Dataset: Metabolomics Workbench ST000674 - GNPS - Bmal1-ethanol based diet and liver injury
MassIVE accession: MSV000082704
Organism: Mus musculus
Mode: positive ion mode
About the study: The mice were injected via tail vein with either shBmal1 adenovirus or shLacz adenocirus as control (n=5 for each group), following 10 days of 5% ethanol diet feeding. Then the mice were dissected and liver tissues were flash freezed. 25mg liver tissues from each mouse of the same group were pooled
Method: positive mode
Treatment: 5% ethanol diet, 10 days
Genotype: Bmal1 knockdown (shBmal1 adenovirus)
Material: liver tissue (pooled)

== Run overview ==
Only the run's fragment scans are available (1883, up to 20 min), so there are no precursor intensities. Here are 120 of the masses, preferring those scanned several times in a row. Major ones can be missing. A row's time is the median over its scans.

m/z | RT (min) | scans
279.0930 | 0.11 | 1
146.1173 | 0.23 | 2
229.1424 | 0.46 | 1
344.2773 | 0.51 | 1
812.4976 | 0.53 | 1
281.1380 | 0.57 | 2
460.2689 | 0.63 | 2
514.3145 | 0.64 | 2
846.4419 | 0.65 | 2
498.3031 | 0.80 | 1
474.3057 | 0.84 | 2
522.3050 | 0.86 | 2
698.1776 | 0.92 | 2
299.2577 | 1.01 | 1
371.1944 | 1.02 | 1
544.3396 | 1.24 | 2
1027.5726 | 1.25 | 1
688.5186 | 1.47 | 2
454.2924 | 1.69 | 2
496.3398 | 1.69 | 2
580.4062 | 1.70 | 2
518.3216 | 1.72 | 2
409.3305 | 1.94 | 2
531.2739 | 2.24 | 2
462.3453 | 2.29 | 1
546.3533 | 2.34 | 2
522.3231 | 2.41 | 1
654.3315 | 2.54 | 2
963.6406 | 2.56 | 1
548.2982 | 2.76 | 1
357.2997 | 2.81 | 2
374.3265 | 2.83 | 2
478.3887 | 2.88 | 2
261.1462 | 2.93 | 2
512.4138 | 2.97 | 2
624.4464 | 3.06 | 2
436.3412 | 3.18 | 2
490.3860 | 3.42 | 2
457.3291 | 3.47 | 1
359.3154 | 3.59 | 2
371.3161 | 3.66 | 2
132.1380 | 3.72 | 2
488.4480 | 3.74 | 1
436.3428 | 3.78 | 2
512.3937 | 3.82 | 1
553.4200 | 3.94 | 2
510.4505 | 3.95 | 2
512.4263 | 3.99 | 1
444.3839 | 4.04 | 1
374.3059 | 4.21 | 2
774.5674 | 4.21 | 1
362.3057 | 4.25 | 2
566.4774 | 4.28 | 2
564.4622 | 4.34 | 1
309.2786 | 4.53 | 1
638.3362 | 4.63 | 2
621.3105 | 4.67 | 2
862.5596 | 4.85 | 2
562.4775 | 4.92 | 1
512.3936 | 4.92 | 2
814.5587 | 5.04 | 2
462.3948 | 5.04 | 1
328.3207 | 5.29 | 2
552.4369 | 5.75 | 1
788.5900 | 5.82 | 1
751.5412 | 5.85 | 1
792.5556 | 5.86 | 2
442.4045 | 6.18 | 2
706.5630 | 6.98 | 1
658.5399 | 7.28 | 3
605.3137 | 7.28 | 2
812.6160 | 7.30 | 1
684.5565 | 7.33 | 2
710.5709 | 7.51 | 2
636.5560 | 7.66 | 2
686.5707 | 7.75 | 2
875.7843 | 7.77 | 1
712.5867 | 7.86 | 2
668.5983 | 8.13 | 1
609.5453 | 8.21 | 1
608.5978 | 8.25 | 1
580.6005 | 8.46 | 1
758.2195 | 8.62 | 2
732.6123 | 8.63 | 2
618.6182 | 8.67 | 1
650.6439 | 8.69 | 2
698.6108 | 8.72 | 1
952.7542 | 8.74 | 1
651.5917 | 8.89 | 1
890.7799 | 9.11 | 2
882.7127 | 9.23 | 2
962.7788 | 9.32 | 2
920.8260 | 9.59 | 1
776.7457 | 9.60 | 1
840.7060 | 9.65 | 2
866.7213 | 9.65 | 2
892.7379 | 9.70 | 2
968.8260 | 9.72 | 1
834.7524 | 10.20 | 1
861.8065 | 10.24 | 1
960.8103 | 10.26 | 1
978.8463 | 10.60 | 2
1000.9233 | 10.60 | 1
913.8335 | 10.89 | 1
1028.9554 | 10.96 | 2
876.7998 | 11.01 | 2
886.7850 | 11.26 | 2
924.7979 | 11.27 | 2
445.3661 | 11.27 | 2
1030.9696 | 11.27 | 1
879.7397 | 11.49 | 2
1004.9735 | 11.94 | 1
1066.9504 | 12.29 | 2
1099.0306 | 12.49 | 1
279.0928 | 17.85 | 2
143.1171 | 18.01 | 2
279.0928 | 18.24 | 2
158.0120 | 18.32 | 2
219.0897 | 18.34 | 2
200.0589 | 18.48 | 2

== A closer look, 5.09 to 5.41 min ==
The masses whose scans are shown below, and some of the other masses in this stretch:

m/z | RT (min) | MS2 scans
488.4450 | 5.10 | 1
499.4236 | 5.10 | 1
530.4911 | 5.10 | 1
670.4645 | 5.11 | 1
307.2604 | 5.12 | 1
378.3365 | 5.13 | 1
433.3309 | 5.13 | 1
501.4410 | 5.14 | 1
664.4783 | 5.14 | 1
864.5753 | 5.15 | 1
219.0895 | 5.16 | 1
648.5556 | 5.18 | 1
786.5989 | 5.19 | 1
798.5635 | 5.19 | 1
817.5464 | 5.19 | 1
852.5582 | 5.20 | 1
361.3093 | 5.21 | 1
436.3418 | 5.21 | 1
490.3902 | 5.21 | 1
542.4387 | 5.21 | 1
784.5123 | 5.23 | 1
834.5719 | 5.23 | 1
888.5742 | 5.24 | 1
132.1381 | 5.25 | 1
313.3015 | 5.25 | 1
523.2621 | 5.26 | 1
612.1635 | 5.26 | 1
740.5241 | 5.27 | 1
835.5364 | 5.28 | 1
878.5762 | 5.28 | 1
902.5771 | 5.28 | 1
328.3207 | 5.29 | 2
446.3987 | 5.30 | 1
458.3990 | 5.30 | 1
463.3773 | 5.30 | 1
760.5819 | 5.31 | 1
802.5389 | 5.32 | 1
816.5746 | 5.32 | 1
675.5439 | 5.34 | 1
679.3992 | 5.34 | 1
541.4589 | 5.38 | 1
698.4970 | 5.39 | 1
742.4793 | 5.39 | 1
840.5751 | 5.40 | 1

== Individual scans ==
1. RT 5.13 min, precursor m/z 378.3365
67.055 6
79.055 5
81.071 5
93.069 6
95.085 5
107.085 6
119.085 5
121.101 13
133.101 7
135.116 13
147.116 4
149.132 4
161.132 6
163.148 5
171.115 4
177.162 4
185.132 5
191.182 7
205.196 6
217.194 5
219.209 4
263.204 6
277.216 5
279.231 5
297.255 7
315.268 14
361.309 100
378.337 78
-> A weak lead: FA 22:4 ethyl ester, C24H40O2, [M+NH4]+.
Peak formulas, by exact mass: 67.055 = C5H7+; 79.055 = C6H7+; 93.069 = C7H9+; 95.085 = C7H11+; 107.085 = C8H11+; 119.085 = C9H11+; 121.101 = C9H13+; 133.101 = C10H13+; 135.116 = C10H15+; 149.132 = C11H17+; 161.132 = C12H17+; 163.148 = C12H19+; 185.132 = C14H17+; 205.196 = C15H25+; 277.216 = C18H29O2+; 279.231 = C18H31O2+ (C6H13N lost); 315.268 = C22H35O+; 361.309 = C24H41O2+ (NH3 lost); 378.337 = C24H44NO2+ (precursor)

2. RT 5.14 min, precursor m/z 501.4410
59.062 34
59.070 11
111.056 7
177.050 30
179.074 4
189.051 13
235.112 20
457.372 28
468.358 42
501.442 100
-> Tentative composition C32H57N2O2+. This ion alone may not settle the call.

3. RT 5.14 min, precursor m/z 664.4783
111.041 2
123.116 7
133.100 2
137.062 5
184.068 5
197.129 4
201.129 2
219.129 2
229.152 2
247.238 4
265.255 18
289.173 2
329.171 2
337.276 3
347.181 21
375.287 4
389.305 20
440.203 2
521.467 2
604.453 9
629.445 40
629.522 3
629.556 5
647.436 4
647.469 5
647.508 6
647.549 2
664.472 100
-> Neutral losses: H2O + NH3 to 629.445. Small ions: 133.100 C10H13+, 123.116 C9H15+. No formula scored well. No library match.

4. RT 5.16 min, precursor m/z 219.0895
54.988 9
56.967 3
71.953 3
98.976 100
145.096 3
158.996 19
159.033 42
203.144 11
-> Reads as metal adduct ion.

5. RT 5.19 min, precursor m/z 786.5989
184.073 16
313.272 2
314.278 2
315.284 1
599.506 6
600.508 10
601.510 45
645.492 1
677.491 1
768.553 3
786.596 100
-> Tentative composition C44H85NO8P+.
Peak formulas, by exact mass: 184.073 = C5H15NO4P+; 601.510 = C38H67NO4+•; 786.596 = C44H85NO8P+ (precursor)

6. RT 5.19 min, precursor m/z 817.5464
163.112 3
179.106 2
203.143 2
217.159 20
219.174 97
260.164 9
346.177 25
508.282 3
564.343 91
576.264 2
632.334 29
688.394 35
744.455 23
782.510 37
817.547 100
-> Ion C48H73N4O7+, likely [M+NH4]+ of C48H69N3O7; structure open.
Possible structures for C48H69N3O7 [M+NH4]+ (probability): CC(C)(C)c1cc(Cn2c(=O)n(Cc3cc(C(C)(C)C)c(O)c(C(C)(C)C)c3)c(=O)n(C(O)c3cc(C(C)(C)C)c(O)c(C(C)(C)C)c3)c2=O)cc(C(C)(C)C)c1O (in silico): 0.12; CC(C)(C)c1cc(Cn2c(=O)n(Cc3cc(C(C)(C)C)c(O)c(C(C)(C)C)c3)c(=O)n(Cc3cc(C(C)(C)C)c(O)c(C(C)(C)CO)c3)c2=O)cc(C(C)(C)C)c1O (in silico): 0.04; not listed: 0.84
Peak formulas, by exact mass: 217.159 = C15H21O+; 219.174 = C15H23O+; 260.164 = C16H22NO2+; 346.177 = C18H24N3O4+; 564.343 = C33H46N3O5+; 632.334 = C36H46N3O7+; 688.394 = C40H54N3O7+; 744.455 = C44H62N3O7+ (C4H11N lost); 782.510 = C48H68N3O6+ (H2O + NH3 lost); 817.547 = C48H73N4O7+ (precursor)

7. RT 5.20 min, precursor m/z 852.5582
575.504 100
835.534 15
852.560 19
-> Ion C43H83NO13P+, likely [M+NH4]+ of C43H79O13P; structure open.
Peak formulas, by exact mass: 575.504 = C37H67O4+; 835.534 = C43H80O13P+ (NH3 lost); 852.560 = C43H83NO13P+ (precursor)

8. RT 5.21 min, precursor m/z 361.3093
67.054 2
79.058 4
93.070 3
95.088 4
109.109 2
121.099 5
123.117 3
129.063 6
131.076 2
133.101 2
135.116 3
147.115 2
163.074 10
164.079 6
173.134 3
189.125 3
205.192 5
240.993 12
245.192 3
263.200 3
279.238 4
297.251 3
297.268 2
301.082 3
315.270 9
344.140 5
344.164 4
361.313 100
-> Elutes with scan 1, and together they fit one molecule, C24H40O2, as [M+NH4]+ there and [M+H]+ here. Going by this scan only: Small ions: 135.116 C10H15+, 133.101 C10H13+, 123.117 C9H15+, 93.070 C7H9+, 67.054 C5H7+. No formula scored well. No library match.

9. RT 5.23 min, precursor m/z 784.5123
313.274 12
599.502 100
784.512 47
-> Composition C42H75NO10P+; not identified further.
Peak formulas, by exact mass: 313.274 = C19H37O3+; 599.502 = C39H67O4+; 784.512 = C42H75NO10P+ (precursor)

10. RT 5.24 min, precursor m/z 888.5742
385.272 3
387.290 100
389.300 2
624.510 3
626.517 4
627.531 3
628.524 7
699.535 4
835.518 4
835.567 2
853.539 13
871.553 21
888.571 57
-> Ion C50H83NO10P+, likely [M+NH4]+ of C50H79O10P; structure open.
Peak formulas, by exact mass: 387.290 = C25H39O3+; 853.539 = C50H78O9P+ (H2O + NH3 lost); 871.553 = C50H80O10P+ (NH3 lost); 888.571 = C50H83NO10P+ (precursor)

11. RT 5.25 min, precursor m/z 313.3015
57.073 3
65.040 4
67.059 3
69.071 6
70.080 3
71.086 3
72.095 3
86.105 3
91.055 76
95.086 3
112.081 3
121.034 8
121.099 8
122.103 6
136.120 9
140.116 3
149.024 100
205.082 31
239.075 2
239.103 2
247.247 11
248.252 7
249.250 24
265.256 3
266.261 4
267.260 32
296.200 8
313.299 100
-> Neutral losses: C2H6O to 267.260. Small ions: 91.055 C7H7+. Often a marker: 91.055 (benzyl or tropylium); isomers are possible. No formula scored well. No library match.

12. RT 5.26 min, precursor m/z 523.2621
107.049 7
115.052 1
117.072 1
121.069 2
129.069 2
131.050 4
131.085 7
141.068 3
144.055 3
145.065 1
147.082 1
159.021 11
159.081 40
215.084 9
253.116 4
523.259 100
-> Small ions: 144.055 C8H6N3+, 131.085 C10H11+. No formula scored well. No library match.

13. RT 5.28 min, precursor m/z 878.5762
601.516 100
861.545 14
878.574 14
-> Ion C45H85NO13P+, likely [M+NH4]+ of C45H81O13P; structure open. Class: Glycerophospholipids.
Peak formulas, by exact mass: 601.516 = C39H69O4+; 861.545 = C45H82O13P+ (NH3 lost); 878.574 = C45H85NO13P+ (precursor)

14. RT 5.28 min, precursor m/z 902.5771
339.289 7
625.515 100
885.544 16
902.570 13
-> Ion C47H85NO13P+, likely [M+NH4]+ of C47H81O13P; structure open.
Peak formulas, by exact mass: 339.289 = C21H39O3+; 625.515 = C34H74O7P+; 885.544 = C47H82O13P+ (NH3 lost); 902.570 = C47H85NO13P+ (precursor)

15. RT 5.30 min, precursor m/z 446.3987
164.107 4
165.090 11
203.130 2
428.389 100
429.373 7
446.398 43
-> Tentative composition C29H52NO2+. This ion alone may not settle the call.
Peak formulas, by exact mass: 164.107 = C10H14NO+; 165.090 = C10H13O2+; 428.389 = C29H50NO+ (H2O lost); 429.373 = C29H49O2+ (NH3 lost); 446.398 = C29H52NO2+ (precursor)

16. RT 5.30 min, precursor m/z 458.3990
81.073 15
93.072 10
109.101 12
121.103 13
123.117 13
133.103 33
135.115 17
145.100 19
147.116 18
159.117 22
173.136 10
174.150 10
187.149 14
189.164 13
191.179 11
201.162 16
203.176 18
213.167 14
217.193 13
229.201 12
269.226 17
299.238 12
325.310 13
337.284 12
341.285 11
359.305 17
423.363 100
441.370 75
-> Neutral losses: H2O + NH3 to 423.363. Small ions: 174.150 C9H20NO2+, 159.117 C12H15+, 147.116 C11H15+, 123.117 C9H15+, 109.101 C8H13+. No formula scored well. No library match.

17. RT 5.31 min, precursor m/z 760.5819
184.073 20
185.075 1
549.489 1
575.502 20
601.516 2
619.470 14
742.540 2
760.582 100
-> [M+H]+ of PC 34:1, C42H82NO8P (rule-based lipid annotation). Sum composition; the individual chains are not resolved.
Peak formulas, by exact mass: 184.073 = C5H15NO4P+; 575.502 = C37H67O4+; 601.516 = C39H69O4+; 619.470 = C34H68O7P+; 760.582 = C42H83NO8P+ (precursor)

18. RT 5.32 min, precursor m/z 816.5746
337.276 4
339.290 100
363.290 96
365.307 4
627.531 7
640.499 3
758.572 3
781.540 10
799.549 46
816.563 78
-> Ion C44H83NO10P+, likely [M+NH4]+ of C44H79O10P; structure open.
Peak formulas, by exact mass: 339.290 = C21H39O3+; 363.290 = C23H39O3+; 781.540 = C44H78O9P+ (H2O + NH3 lost); 799.549 = C44H80O10P+ (NH3 lost)

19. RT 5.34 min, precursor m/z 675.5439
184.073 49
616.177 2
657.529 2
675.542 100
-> Level 3: SM 32:1;O2 | C37H75N2O6P | [M+H]+. Sum composition; the individual chains are not resolved.
Peak formulas, by exact mass: 184.073 = C5H15NO4P+; 675.542 = C37H76N2O6P+ (precursor)

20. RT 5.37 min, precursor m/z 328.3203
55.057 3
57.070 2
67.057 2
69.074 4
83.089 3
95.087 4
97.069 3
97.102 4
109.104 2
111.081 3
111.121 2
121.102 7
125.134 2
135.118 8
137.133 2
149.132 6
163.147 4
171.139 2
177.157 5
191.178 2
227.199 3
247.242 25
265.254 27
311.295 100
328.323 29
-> Likely the lipid FA 18:1 ethyl ester (C20H38O2, [M+NH4]+).
Peak formulas, by exact mass: 121.102 = C9H13+; 135.118 = C10H15+; 149.132 = C11H17+; 247.242 = C18H31+; 265.254 = C18H33O+; 311.295 = C20H39O2+ (NH3 lost); 328.323 = C20H42NO2+ (precursor)

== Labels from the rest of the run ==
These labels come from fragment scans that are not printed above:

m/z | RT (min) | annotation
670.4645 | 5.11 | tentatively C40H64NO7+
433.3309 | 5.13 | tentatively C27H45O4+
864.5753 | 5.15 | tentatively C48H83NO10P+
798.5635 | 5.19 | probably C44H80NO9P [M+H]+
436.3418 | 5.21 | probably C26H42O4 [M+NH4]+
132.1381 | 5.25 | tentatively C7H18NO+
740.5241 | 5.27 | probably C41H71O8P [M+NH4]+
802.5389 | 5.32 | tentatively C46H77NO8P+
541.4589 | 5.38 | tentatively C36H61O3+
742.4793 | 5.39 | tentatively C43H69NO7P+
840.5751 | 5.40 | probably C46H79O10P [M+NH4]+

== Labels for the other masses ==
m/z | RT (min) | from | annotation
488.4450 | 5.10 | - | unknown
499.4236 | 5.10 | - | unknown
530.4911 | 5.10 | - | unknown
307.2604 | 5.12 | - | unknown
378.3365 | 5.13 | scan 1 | tentatively FA 22:4 ethyl ester, C24H40O2 [M+NH4]+
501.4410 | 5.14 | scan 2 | tentatively C32H57N2O2+
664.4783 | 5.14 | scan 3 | unknown
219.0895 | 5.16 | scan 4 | probably a metal adduct ion
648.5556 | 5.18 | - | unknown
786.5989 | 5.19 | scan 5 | tentatively C44H85NO8P+
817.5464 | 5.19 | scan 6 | probably C48H69N3O7 [M+NH4]+
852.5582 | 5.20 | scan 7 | probably C43H79O13P [M+NH4]+
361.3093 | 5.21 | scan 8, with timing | probably [M+H]+ of the molecule that gives 378.3365 (tentatively FA 22:4 ethyl ester)
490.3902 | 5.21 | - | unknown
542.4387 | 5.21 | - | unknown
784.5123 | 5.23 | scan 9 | C42H75NO10P+
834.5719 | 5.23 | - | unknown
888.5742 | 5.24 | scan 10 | probably C50H79O10P [M+NH4]+
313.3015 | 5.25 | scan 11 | unknown
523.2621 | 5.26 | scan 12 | unknown
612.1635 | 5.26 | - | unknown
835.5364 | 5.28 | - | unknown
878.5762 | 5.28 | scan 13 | probably C45H81O13P [M+NH4]+
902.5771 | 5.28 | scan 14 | probably C47H81O13P [M+NH4]+
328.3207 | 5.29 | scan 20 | likely FA 18:1 ethyl ester, C20H38O2 [M+NH4]+
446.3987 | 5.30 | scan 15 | tentatively C29H52NO2+
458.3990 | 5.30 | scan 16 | unknown
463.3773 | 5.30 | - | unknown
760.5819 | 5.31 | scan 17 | PC 34:1, C42H82NO8P [M+H]+
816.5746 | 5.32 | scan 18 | probably C44H79O10P [M+NH4]+
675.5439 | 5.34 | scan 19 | SM 32:1;O2, C37H75N2O6P [M+H]+
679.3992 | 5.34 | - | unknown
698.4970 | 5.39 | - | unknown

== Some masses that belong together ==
- At 5.13 min, 2 masses probably come from one molecule, tentatively FA 22:4 ethyl ester (C24H40O2): 378.3365 [M+NH4]+ and 361.3093 [M+H]+.